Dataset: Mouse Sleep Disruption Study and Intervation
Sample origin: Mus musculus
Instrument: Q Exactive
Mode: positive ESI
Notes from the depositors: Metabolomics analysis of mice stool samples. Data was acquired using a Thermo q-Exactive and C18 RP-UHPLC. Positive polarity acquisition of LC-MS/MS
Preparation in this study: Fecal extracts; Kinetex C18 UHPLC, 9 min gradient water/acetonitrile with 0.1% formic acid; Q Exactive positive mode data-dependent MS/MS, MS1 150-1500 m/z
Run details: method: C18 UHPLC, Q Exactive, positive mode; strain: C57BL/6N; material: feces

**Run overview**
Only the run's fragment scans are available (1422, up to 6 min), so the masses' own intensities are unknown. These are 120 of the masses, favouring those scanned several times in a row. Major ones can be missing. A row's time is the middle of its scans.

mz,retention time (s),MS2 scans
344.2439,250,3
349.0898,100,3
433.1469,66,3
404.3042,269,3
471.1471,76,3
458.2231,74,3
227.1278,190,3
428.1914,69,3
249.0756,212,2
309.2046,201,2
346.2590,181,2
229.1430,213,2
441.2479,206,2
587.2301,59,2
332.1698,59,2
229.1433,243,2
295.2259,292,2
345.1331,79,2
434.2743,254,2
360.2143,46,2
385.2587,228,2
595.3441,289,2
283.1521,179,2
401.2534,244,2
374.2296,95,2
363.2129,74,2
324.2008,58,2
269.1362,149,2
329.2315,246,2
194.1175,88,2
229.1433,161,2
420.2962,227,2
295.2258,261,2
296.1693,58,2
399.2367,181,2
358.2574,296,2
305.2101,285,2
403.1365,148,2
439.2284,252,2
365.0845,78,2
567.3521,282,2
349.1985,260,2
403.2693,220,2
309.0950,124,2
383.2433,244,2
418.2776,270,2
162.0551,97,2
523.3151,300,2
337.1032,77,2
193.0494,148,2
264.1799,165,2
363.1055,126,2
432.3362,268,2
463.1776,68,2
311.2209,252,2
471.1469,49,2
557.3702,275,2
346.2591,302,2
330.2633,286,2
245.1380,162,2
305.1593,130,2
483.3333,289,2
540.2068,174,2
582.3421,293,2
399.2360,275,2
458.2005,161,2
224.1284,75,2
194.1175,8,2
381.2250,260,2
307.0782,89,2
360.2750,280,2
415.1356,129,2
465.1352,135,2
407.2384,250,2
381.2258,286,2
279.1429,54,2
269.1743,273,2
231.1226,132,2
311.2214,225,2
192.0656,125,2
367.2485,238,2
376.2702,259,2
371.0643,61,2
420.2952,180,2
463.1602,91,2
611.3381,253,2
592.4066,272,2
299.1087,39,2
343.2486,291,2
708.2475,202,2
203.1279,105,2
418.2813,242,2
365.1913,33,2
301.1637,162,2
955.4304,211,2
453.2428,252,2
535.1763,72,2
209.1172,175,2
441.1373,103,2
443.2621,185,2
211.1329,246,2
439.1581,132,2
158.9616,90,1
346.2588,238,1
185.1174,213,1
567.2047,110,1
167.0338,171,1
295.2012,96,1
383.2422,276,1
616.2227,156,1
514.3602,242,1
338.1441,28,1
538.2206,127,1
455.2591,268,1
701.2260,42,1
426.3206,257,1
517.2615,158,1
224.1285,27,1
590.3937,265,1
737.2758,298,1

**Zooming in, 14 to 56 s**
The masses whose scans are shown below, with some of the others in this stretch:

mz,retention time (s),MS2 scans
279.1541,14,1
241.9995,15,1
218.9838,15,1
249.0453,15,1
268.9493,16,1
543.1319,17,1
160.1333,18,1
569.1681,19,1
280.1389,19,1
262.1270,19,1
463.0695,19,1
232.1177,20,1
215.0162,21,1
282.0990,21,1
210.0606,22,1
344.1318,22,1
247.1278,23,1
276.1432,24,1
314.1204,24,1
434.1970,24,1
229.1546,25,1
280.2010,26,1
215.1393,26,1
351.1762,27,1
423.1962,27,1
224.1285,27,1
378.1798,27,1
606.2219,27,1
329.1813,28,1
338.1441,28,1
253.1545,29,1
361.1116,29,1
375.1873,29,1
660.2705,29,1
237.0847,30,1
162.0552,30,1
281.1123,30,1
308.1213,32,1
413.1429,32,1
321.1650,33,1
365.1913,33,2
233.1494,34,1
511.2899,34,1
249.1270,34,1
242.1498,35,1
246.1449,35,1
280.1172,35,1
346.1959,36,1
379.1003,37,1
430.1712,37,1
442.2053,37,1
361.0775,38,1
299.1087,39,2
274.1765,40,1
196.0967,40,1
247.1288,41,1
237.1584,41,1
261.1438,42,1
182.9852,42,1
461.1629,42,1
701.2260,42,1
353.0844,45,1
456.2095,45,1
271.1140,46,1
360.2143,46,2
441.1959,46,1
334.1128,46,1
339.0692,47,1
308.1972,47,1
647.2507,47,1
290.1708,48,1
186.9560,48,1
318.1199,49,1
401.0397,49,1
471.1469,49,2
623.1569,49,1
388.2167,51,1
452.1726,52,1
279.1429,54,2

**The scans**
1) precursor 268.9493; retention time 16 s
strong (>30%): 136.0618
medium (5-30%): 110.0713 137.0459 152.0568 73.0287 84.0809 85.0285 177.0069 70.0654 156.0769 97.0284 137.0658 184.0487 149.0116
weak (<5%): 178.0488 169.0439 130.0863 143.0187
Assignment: No confident formula. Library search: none.

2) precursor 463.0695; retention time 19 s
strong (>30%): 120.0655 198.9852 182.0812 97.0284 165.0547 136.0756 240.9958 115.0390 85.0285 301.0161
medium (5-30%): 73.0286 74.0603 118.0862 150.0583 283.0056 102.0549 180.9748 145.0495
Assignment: Neutral losses: C6H10O5 to 301.0161, C6H12O6 to 283.0056. Low-mass fragments fit 120.0655 C4H10NO3+, 118.0862 C5H12NO2+, 115.0390 C5H7O3+, 102.0549 C4H8NO2+, 85.0285 C4H5O2+, 74.0603 C3H8NO+, 73.0286 C3H5O2+. No confident formula. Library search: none.

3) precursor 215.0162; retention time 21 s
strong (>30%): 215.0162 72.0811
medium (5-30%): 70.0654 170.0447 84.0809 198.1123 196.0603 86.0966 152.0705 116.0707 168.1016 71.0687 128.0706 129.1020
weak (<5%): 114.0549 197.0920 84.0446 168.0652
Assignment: No confident formula. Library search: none.

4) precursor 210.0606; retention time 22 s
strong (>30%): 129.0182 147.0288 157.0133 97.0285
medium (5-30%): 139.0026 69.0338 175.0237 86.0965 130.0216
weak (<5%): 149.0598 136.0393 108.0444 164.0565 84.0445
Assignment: Likely Citric acid, O=C(O)CC(O)(CC(=O)O)C(=O)O (C6H8O7, [M+NH4]+). Likely class: Carboxylic acids and derivatives.
Peak assignments:
- 69.0338 C4H5O+
- 97.0285 C5H5O2+
- 129.0182 C5H5O4+
- 147.0288 C5H7O5+ loss of CH5NO2
- 157.0133 C6H5O5+ loss of 2 H2O + NH3
- 175.0237 C6H7O6+ loss of H2O + NH3
Structure candidates for C6H8O7 [M+NH4]+, most likely first:
- Citric acid, O=C(O)CC(O)(CC(=O)O)C(=O)O, p=0.88
- other, p=0.12

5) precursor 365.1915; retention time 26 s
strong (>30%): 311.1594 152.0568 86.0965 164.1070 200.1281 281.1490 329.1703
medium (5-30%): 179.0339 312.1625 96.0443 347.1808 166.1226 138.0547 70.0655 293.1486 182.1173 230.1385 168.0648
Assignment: Ion C15H29N2O8+, likely [M+H]+ of C15H28N2O8; structure open.
Peak assignments:
- 70.0655 C4H8N+
- 86.0965 C5H12N+
- 96.0443 C5H6NO+
- 138.0547 C7H8NO2+
- 164.1070 C10H14NO+
- 166.1226 C10H16NO+
- 168.0648 C8H10NO3+
- 179.0339 C9H7O4+
- 182.1173 C10H16NO2+
- 200.1281 C10H18NO3+
- 230.1385 C11H20NO4+
- 281.1490 C14H21N2O4+
- 293.1486 C15H21N2O4+
- 311.1594 C15H23N2O5+ loss of 3 H2O
- 329.1703 C15H25N2O6+ loss of 2 H2O
- 347.1808 C15H27N2O7+ loss of H2O

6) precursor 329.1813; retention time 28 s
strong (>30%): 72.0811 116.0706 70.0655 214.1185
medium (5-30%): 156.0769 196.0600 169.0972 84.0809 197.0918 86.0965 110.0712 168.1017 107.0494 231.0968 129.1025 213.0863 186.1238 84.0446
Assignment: Ion C14H25N4O5+, likely [M+H]+ of C14H24N4O5; structure open.
Peak assignments:
- 70.0655 C4H8N+
- 72.0811 C4H10N+
- 84.0446 C4H6NO+
- 84.0809 C5H10N+
- 86.0965 C5H12N+
- 107.0494 C7H7O+
- 110.0712 C5H8N3+
- 116.0706 C5H10NO2+
- 129.1025 C6H13N2O+
- 156.0769 C6H10N3O2+
- 168.1017 C9H14NO2+
- 169.0972 C8H13N2O2+
- 186.1238 C8H16N3O2+
- 196.0600 C9H10NO4+
- 197.0918 C9H13N2O3+
- 213.0863 C9H13N2O4+
- 214.1185 C9H16N3O3+
- 231.0968 C9H15N2O5+ loss of C5H10N2
Structure candidates for C14H24N4O5 [M+H]+, most likely first:
- Val-Asn-Pro, CC(C)C(N)C(=O)NC(CC(N)=O)C(=O)N1CCCC1C(=O)O, p=0.47
- other, p=0.53

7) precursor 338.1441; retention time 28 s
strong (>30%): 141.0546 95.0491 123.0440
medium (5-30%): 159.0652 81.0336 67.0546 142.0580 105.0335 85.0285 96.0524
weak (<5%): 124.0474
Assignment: Ion C13H24NO9+, likely [M+NH4]+ of C13H20O9; structure open.
Peak assignments:
- 67.0546 C5H7+
- 81.0336 C5H5O+
- 85.0285 C4H5O2+
- 95.0491 C6H7O+
- 105.0335 C7H5O+
- 123.0440 C7H7O2+
- 141.0546 C7H9O3+
- 159.0652 C7H11O4+

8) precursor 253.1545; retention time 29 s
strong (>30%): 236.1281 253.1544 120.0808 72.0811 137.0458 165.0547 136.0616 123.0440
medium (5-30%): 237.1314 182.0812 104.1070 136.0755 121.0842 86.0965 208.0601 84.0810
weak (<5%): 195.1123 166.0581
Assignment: Ion C13H21N2O3+, likely [M+H]+ of C13H20N2O3; structure open.
Peak assignments:
- 72.0811 C4H10N+
- 84.0810 C5H10N+
- 86.0965 C5H12N+
- 104.1070 C5H14NO+
- 120.0808 C8H10N+
- 123.0440 C7H7O2+
- 136.0755 C8H10NO+
- 165.0547 C9H9O3+ loss of C4H12N2
- 182.0812 C9H12NO3+ loss of C4H9N
- 195.1123 C10H15N2O2+ loss of C3H6O
- 236.1281 C13H18NO3+ loss of NH3
- 253.1544 precursor
Structure candidates for C13H20N2O3 [M+H]+, most likely first:
- N-(4-aminobutyl)-3-(3,4-dihydroxyphenyl)propanimidic acid, NCCCCNC(=O)CCc1ccc(O)c(O)c1, p=0.49
- NCCCCNC(Cc1ccc(O)cc1)C(=O)O, p=0.05
- other, p=0.46

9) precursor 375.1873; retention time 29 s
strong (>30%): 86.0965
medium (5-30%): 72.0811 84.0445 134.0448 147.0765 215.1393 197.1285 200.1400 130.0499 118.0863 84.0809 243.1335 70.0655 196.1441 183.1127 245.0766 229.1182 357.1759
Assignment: [M+H]+ of C15H26N4O7; a weak lead is Leu-Asp-Gln, CC(C)CC(N)C(=O)NC(CC(=O)O)C(=O)NC(CCC(N)=O)C(=O)O or something close to it. Likely class: Polypeptides.
Peak assignments:
- 70.0655 C4H8N+
- 72.0811 C4H10N+
- 84.0445 C4H6NO+
- 84.0809 C5H10N+
- 86.0965 C5H12N+
- 118.0863 C5H12NO2+
- 130.0499 C5H8NO3+
- 134.0448 C4H8NO4+
- 147.0765 C5H11N2O3+
- 183.1127 C9H15N2O2+
- 196.1441 C10H18N3O+
- 197.1285 C10H17N2O2+
- 200.1400 C9H18N3O2+
- 215.1393 C10H19N2O3+
- 229.1182 C10H17N2O4+
- 243.1335 C11H19N2O4+
- 245.0766 C9H13N2O6+
- 357.1759 C15H25N4O6+ loss of H2O
Structure candidates for C15H26N4O7 [M+H]+, most likely first:
- Leu-Asp-Gln, CC(C)CC(N)C(=O)NC(CC(=O)O)C(=O)NC(CCC(N)=O)C(=O)O, p=0.16
- other, p=0.84

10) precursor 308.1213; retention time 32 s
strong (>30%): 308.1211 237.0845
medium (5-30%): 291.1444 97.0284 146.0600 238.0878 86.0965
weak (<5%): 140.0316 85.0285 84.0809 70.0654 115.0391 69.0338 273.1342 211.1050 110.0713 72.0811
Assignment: Ion C12H19N3NaO5+, likely [M+Na]+ of C12H19N3O5; structure open.
Peak assignments:
- 69.0338 C4H5O+
- 70.0654 C4H8N+
- 72.0811 C4H10N+
- 84.0809 C5H10N+
- 85.0285 C4H5O2+
- 86.0965 C5H12N+
- 97.0284 C5H5O2+
- 110.0713 C5H8N3+
- 115.0391 C5H7O3+
- 140.0316 C4H7NNaO3+
- 146.0600 C9H8NO+
- 211.1050 C8H16N2NaO3+ loss of C4H3NO2
- 237.0845 C9H14N2NaO4+ loss of C3H5NO
- 308.1211 precursor

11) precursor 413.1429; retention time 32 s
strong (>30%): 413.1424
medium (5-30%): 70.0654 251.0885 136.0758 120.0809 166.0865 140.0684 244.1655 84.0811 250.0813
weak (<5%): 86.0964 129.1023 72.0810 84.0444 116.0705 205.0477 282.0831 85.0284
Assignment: Comes out with scan 9, and the two masses fit one molecule, C15H26N4O7, as [M+H]+ there and [M+K]+ here. Without that clue: Low-mass fragments fit 120.0809 C8H10N+, 116.0705 C5H10NO2+, 86.0964 C5H12N+, 85.0284 C4H5O2+, 84.0811 C5H10N+, 84.0444 C4H6NO+, 72.0810 C4H10N+, 70.0654 C4H8N+. No confident formula. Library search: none.

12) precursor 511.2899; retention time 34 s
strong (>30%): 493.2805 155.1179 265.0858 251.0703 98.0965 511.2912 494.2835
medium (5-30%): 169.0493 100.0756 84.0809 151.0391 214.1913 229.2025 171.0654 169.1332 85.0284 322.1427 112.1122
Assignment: Ion C28H39N4O5+, likely [M+H]+ of C28H38N4O5; structure open.
Peak assignments:
- 84.0809 C5H10N+
- 85.0284 C4H5O2+
- 98.0965 C6H12N+
- 100.0756 C5H10NO+
- 112.1122 C7H14N+
- 151.0391 C8H7O3+
- 155.1179 C8H15N2O+
- 169.0493 C8H9O4+
- 169.1332 C9H17N2O+
- 214.1913 C11H24N3O+
- 229.2025 C11H25N4O+
- 251.0703 C16H11O3+
- 265.0858 C17H13O3+
- 322.1427 C20H20NO3+
- 493.2805 C28H37N4O4+ loss of H2O
- 511.2912 precursor

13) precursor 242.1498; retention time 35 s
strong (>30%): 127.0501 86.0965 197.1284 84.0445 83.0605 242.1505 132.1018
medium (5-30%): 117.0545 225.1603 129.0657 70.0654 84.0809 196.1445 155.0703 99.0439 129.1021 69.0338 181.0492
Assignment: The ion is C11H20N3O3+. Likely class: Carboxylic acids and derivatives.
Peak assignments:
- 69.0338 C4H5O+
- 70.0654 C4H8N+
- 83.0605 C4H7N2+
- 84.0445 C4H6NO+
- 84.0809 C5H10N+
- 86.0965 C5H12N+
- 99.0439 C5H7O2+
- 117.0545 C5H9O3+
- 127.0501 C5H7N2O2+
- 129.0657 C5H9N2O2+
- 129.1021 C6H13N2O+
- 132.1018 C6H14NO2+
- 155.0703 C8H11O3+ loss of C3H9N3
- 196.1445 C10H18N3O+ loss of CH2O2
- 197.1284 C10H17N2O2+ loss of CH3NO
- 242.1505 precursor
Structure candidates, most likely first:
- CCC(C)C(NC(=O)C1CCC(N)=N1)C(=O)O as [M+H]+ (in silico), p=0.15
- Gln-Ile, CCC(C)C(NC(=O)C(N)CCC(N)=O)C(=O)O as [M+H-H2O]+, p=0.08
- CC(C)CC1NC(=O)C(CCC(N)=O)NC1=O as [M+H]+, p=0.05
- other, p=0.72

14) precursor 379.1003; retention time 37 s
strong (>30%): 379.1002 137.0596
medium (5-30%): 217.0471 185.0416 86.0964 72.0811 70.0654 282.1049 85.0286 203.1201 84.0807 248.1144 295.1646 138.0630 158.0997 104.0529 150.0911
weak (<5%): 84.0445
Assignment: Neutral losses: C6H10O5 to 217.0471. Low-mass fragments fit 86.0964 C5H12N+, 85.0286 C4H5O2+, 84.0807 C5H10N+, 84.0445 C4H6NO+, 72.0811 C4H10N+, 70.0654 C4H8N+. No confident formula. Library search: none.

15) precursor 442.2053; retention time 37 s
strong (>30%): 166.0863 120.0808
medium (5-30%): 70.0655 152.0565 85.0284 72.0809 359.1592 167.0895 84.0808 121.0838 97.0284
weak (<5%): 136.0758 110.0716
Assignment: Low-mass fragments fit 120.0808 C8H10N+, 85.0284 C4H5O2+, 84.0808 C5H10N+, 72.0809 C4H10N+, 70.0655 C4H8N+. No confident formula. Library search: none.

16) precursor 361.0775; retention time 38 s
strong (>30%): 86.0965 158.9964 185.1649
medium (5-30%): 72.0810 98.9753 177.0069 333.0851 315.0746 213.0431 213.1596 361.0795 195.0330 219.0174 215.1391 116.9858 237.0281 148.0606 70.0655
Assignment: Low-mass fragments fit 86.0965 C5H12N+, 72.0810 C4H10N+, 70.0655 C4H8N+. No confident formula. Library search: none.

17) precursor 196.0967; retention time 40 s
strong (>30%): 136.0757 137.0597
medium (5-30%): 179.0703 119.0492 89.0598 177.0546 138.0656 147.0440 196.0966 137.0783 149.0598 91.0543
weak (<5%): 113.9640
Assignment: C10H13NO3, [M+H]+: Tyrosine methyl ester or an isomer (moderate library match). COC(=O)C(N)Cc1ccc(O)cc1.
Peak assignments:
- 91.0543 C7H7+
- 119.0492 C8H7O+ loss of C2H7NO2
- 136.0757 C8H10NO+ loss of C2H4O2
- 137.0597 C8H9O2+ loss of C2H5NO
- 147.0440 C9H7O2+
- 179.0703 C10H11O3+ loss of NH3
- 196.0966 precursor

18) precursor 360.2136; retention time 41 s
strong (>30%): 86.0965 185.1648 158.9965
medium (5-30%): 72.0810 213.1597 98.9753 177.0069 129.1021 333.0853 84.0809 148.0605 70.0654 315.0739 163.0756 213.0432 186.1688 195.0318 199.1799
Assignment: Ion C16H30N3O6+, likely [M+H]+ of C16H29N3O6; structure open.
Peak assignments:
- 70.0654 C4H8N+
- 72.0810 C4H10N+
- 84.0809 C5H10N+
- 86.0965 C5H12N+
- 129.1021 C6H13N2O+
- 148.0605 C5H10NO4+
- 163.0756 C10H11O2+
- 185.1648 C10H21N2O+
- 199.1799 C11H23N2O+
- 213.1597 C11H21N2O2+
Structure candidates for C16H29N3O6 [M+H]+, most likely first:
- Leu-Val-Glu, CC(C)CC(N)C(=O)NC(C(=O)NC(CCC(=O)O)C(=O)O)C(C)C, p=0.07
- Val-Leu-Glu, CC(C)CC(NC(=O)C(N)C(C)C)C(=O)NC(CCC(=O)O)C(=O)O, p=0.06
- other, p=0.87

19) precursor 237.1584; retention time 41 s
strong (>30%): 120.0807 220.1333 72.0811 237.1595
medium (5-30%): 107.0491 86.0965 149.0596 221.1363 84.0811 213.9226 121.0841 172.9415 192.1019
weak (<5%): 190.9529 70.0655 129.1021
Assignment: Tentatively N-(4-aminobutyl)-3-(4-hydroxyphenyl)propanimidic acid, NCCCCNC(=O)CCc1ccc(O)cc1 (C13H20N2O2, [M+H]+).
Peak assignments:
- 70.0655 C4H8N+
- 72.0811 C4H10N+
- 84.0811 C5H10N+
- 86.0965 C5H12N+
- 107.0491 C7H7O+
- 120.0807 C8H10N+
- 129.1021 C6H13N2O+
- 149.0596 C9H9O2+ loss of C4H12N2
- 192.1019 C11H14NO2+ loss of C2H7N
- 220.1333 C13H18NO2+ loss of NH3
- 237.1595 precursor
Structure candidates for C13H20N2O2 [M+H]+, most likely first:
- N-(4-aminobutyl)-3-(4-hydroxyphenyl)propanimidic acid, NCCCCNC(=O)CCc1ccc(O)cc1, p=0.62
- N-(4-aminobutyl)-3-(2-hydroxyphenyl)propanamide, NCCCCNC(=O)CCc1ccccc1O, p=0.05
- other, p=0.33

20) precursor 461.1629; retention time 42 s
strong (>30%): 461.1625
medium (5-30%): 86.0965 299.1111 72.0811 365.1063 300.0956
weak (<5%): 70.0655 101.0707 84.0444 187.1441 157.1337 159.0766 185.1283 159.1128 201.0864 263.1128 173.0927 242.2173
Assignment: Neutral losses: C6H10O5 to 299.1111. Low-mass fragments fit 101.0707 C4H9N2O+, 86.0965 C5H12N+, 84.0444 C4H6NO+, 72.0811 C4H10N+, 70.0655 C4H8N+. No confident formula. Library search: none.

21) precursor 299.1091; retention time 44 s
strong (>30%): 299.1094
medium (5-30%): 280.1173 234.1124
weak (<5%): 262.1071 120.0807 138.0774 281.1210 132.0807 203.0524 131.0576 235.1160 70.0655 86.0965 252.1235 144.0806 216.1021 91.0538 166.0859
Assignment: Low-mass fragments fit 91.0538 C7H7+, 86.0965 C5H12N+, 70.0655 C4H8N+. No confident formula. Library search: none.

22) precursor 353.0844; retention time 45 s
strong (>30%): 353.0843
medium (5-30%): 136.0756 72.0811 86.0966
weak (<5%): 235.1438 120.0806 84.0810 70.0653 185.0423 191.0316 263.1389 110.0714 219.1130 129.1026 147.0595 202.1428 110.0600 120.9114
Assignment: Neutral losses: C6H10O5 to 191.0316. Low-mass fragments fit 129.1026 C6H13N2O+, 120.0806 C8H10N+, 86.0966 C5H12N+, 84.0810 C5H10N+, 72.0811 C4H10N+, 70.0653 C4H8N+. No confident formula. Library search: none.

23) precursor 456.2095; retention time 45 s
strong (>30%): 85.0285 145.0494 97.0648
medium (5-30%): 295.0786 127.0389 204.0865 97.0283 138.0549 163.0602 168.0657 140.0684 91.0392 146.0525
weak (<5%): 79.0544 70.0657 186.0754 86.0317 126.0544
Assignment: Low-mass fragments fit 91.0392 C3H7O3+, 85.0285 C4H5O2+. No confident formula. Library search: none.

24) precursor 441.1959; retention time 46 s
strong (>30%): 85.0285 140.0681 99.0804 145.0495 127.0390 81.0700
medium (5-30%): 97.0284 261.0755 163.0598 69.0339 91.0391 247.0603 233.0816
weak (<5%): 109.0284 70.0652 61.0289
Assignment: Ion C18H33O12+, likely [M+H]+ of C18H32O12; structure open.
Peak assignments:
- 61.0289 C2H5O2+
- 69.0339 C4H5O+
- 81.0700 C6H9+
- 85.0285 C4H5O2+
- 91.0391 C3H7O3+
- 97.0284 C5H5O2+
- 99.0804 C6H11O+
- 109.0284 C6H5O2+
- 127.0390 C6H7O3+
- 145.0495 C6H9O4+
- 163.0598 C6H11O5+
- 233.0816 C13H13O4+

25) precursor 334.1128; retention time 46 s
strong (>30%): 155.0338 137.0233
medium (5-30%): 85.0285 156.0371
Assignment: Ion C13H20NO9+, likely [M+NH4]+ of C13H16O9; structure open.
Peak assignments:
- 85.0285 C4H5O2+
- 137.0233 C7H5O3+
- 155.0338 C7H7O4+
Structure candidates for C13H16O9 [M+NH4]+, most likely first:
- 2,3-dihydroxybenzoic acid 3-O-glucoside, O=C(O)c1cccc(OC2OC(CO)C(O)C(O)C2O)c1O, p=0.04
- 2,5-dihydroxybenzoic acid 2-O-glucoside, O=C(O)c1cc(O)ccc1OC1OC(CO)C(O)C(O)C1O, p=0.03
- gentisic acid 5-O-beta-glucoside, O=C(O)c1cc(OC2OC(CO)C(O)C(O)C2O)ccc1O, p=0.03
- other, p=0.90

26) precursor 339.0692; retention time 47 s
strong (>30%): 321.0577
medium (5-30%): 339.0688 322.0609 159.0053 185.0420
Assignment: Elutes with scan 25, and the two masses fit one molecule, C13H16O9, as [M+NH4]+ there and [M+Na]+ here. That would make the ion C13H16NaO9+.
Peak assignments:
- 159.0053 C7H4NaO3+
- 185.0420 C6H10NaO5+
- 321.0577 C13H14NaO8+ loss of H2O
- 339.0688 precursor

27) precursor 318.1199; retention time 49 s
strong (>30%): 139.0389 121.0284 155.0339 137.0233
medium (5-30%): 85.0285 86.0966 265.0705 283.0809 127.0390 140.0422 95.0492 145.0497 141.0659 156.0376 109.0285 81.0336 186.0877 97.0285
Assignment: Low-mass fragments fit 141.0659 C6H9N2O2+, 86.0966 C5H12N+, 85.0285 C4H5O2+. Tentative formulas, best first: C14H16N5O4+, score 0.16; C13H20NO8+, score 0.10. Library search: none.

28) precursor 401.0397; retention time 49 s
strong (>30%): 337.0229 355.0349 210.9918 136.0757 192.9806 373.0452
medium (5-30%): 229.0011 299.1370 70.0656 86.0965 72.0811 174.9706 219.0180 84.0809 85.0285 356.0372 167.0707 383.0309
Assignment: Neutral losses: H2O to 383.0309, CO to 373.0452, CH2O2 to 355.0349, CH2O2 + H2O to 337.0229. Low-mass fragments fit 86.0965 C5H12N+, 85.0285 C4H5O2+, 84.0809 C5H10N+, 72.0811 C4H10N+, 70.0656 C4H8N+. Tentative formulas, best first: C13H13N4O9S+, score 0.15. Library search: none.

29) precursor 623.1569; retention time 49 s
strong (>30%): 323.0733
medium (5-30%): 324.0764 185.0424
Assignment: The ion is C26H32NaO16+. Likely class: Organooxygen compounds.
Peak assignments:
- 185.0424 C6H10NaO5+
- 323.0733 C13H16NaO8+

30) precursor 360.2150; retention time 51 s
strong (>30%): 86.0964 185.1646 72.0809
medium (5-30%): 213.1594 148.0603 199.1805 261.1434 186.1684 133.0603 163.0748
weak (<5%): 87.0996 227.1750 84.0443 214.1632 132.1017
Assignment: [M+H]+ of C16H29N3O6; a weak lead is Leu-Val-Glu, CC(C)CC(N)C(=O)NC(C(=O)NC(CCC(=O)O)C(=O)O)C(C)C or something close to it. Likely class: Polypeptides.
Peak assignments:
- 72.0809 C4H10N+
- 84.0443 C4H6NO+
- 86.0964 C5H12N+
- 132.1017 C6H14NO2+
- 133.0603 C4H9N2O3+
- 148.0603 C5H10NO4+
- 163.0748 C10H11O2+
- 185.1646 C10H21N2O+
- 199.1805 C11H23N2O+
- 213.1594 C11H21N2O2+
- 227.1750 C12H23N2O2+
- 261.1434 C11H21N2O5+ loss of C5H9NO
Structure candidates for C16H29N3O6 [M+H]+, most likely first:
- Leu-Val-Glu, CC(C)CC(N)C(=O)NC(C(=O)NC(CCC(=O)O)C(=O)O)C(C)C, p=0.08
- Val-Leu-Glu, CC(C)CC(NC(=O)C(N)C(C)C)C(=O)NC(CCC(=O)O)C(=O)O, p=0.06
- other, p=0.86

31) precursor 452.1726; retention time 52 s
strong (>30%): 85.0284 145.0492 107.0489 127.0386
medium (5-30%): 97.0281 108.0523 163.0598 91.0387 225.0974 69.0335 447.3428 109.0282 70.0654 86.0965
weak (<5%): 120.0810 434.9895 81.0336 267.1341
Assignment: Ion C18H30NO12+, likely [M+NH4]+ of C18H26O12; structure open.
Peak assignments:
- 69.0335 C4H5O+
- 81.0336 C5H5O+
- 85.0284 C4H5O2+
- 91.0387 C3H7O3+
- 97.0281 C5H5O2+
- 107.0489 C7H7O+
- 109.0282 C6H5O2+
- 127.0386 C6H7O3+
- 145.0492 C6H9O4+
- 163.0598 C6H11O5+
- 225.0974 C8H17O7+
Structure candidates for C18H26O12 [M+NH4]+, most likely first:
- OCC1OC(OCC2OC(Oc3ccc(O)cc3)C(O)C(O)C2O)C(O)C(O)C1O, p=0.07
- OCC1OC(OC2C(Oc3ccc(O)cc3)OC(CO)C(O)C2O)C(O)C(O)C1O, p=0.05
- other, p=0.88

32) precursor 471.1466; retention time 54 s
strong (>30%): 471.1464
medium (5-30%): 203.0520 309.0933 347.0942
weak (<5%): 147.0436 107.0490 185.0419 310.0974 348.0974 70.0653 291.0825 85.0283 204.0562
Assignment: Ion C19H28NaO12+, likely [M+Na]+ of C19H28O12; structure open.
Peak assignments:
- 85.0283 C4H5O2+
- 107.0490 C7H7O+
- 147.0436 C9H7O2+
- 185.0419 C6H10NaO5+
- 203.0520 C6H12NaO6+
- 291.0825 C13H16NaO6+
- 309.0933 C13H18NaO7+
- 347.0942 C12H20NaO10+
- 471.1464 precursor

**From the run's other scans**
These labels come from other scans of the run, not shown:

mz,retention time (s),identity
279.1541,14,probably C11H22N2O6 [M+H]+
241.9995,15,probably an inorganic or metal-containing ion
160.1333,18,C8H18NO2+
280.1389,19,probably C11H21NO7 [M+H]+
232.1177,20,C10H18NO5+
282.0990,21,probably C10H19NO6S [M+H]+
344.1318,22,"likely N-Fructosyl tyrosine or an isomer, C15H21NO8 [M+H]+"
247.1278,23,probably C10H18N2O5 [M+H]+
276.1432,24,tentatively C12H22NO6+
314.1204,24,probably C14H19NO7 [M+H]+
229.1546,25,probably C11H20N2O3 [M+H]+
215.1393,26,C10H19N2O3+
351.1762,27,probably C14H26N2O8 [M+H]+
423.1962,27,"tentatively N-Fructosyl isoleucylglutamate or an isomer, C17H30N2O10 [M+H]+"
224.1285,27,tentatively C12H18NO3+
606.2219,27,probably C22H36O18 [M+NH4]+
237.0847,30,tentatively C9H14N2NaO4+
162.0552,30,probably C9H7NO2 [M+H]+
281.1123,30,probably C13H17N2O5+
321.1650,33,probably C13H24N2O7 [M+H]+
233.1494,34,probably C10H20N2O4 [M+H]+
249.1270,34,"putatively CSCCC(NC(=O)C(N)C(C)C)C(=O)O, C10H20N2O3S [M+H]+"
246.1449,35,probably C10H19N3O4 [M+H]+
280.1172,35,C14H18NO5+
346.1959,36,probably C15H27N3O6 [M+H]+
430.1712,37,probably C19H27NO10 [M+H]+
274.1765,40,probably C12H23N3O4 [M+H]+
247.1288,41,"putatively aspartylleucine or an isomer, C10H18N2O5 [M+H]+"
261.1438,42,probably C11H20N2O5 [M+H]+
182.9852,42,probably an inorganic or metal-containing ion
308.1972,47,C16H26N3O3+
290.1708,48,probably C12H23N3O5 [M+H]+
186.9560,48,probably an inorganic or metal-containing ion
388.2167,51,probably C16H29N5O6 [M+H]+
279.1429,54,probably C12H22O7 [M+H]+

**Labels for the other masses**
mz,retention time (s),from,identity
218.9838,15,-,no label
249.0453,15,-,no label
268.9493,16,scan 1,no label
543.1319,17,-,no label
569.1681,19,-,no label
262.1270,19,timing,probably [M+H-H2O]+ of the molecule that gives 280.1389 (C11H21NO7)
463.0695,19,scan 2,no label
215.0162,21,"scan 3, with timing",probably [M+Na]+ of the molecule that gives 210.0606 (likely Citric acid)
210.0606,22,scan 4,"likely Citric acid, C6H8O7 [M+NH4]+"
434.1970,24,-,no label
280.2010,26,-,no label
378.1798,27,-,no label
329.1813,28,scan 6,probably C14H24N4O5 [M+H]+
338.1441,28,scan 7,probably C13H20O9 [M+NH4]+
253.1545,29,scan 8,probably C13H20N2O3 [M+H]+
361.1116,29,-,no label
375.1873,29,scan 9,"tentatively Leu-Asp-Gln or an isomer, C15H26N4O7 [M+H]+"
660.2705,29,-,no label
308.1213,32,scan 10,probably C12H19N3O5 [M+Na]+
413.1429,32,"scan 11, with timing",probably [M+K]+ of the molecule that gives 375.1873 (tentatively Leu-Asp-Gln or an isomer)
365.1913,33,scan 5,probably C15H28N2O8 [M+H]+
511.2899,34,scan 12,probably C28H38N4O5 [M+H]+
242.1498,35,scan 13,C11H20N3O3+
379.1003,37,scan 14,no label
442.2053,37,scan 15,no label
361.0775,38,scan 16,no label
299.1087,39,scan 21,no label
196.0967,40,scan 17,"tentatively Tyrosine methyl ester or an isomer, C10H13NO3 [M+H]+"
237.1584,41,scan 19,"tentatively N-(4-aminobutyl)-3-(4-hydroxyphenyl)propanimidic acid, C13H20N2O2 [M+H]+"
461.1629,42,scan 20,no label
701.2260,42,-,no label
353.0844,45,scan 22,no label
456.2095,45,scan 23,no label
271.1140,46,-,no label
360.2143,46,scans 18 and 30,"tentatively Leu-Val-Glu or an isomer, C16H29N3O6 [M+H]+"
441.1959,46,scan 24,probably C18H32O12 [M+H]+
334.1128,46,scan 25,probably C13H16O9 [M+NH4]+
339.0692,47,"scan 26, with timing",probably [M+Na]+ of the molecule that gives 334.1128 (C13H16O9)
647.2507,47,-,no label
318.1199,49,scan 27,no label
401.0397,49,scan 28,no label
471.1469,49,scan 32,probably C19H28O12 [M+Na]+
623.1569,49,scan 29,C26H32NaO16+
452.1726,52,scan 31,probably C18H26O12 [M+NH4]+

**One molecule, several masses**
- At 19 s, 2 masses probably come from one molecule, C11H21NO7: 280.1389 [M+H]+ and 262.1270 [M+H-H2O]+.
- At 22 s, 2 masses probably come from one molecule, likely Citric acid (C6H8O7): 210.0606 [M+NH4]+ and 215.0162 [M+Na]+.
- At 29 s, 2 masses probably come from one molecule, tentatively Leu-Asp-Gln or an isomer (C15H26N4O7): 375.1873 [M+H]+ and 413.1429 [M+K]+.
- At 46 s, 2 masses probably come from one molecule, C13H16O9: 334.1128 [M+NH4]+ and 339.0692 [M+Na]+.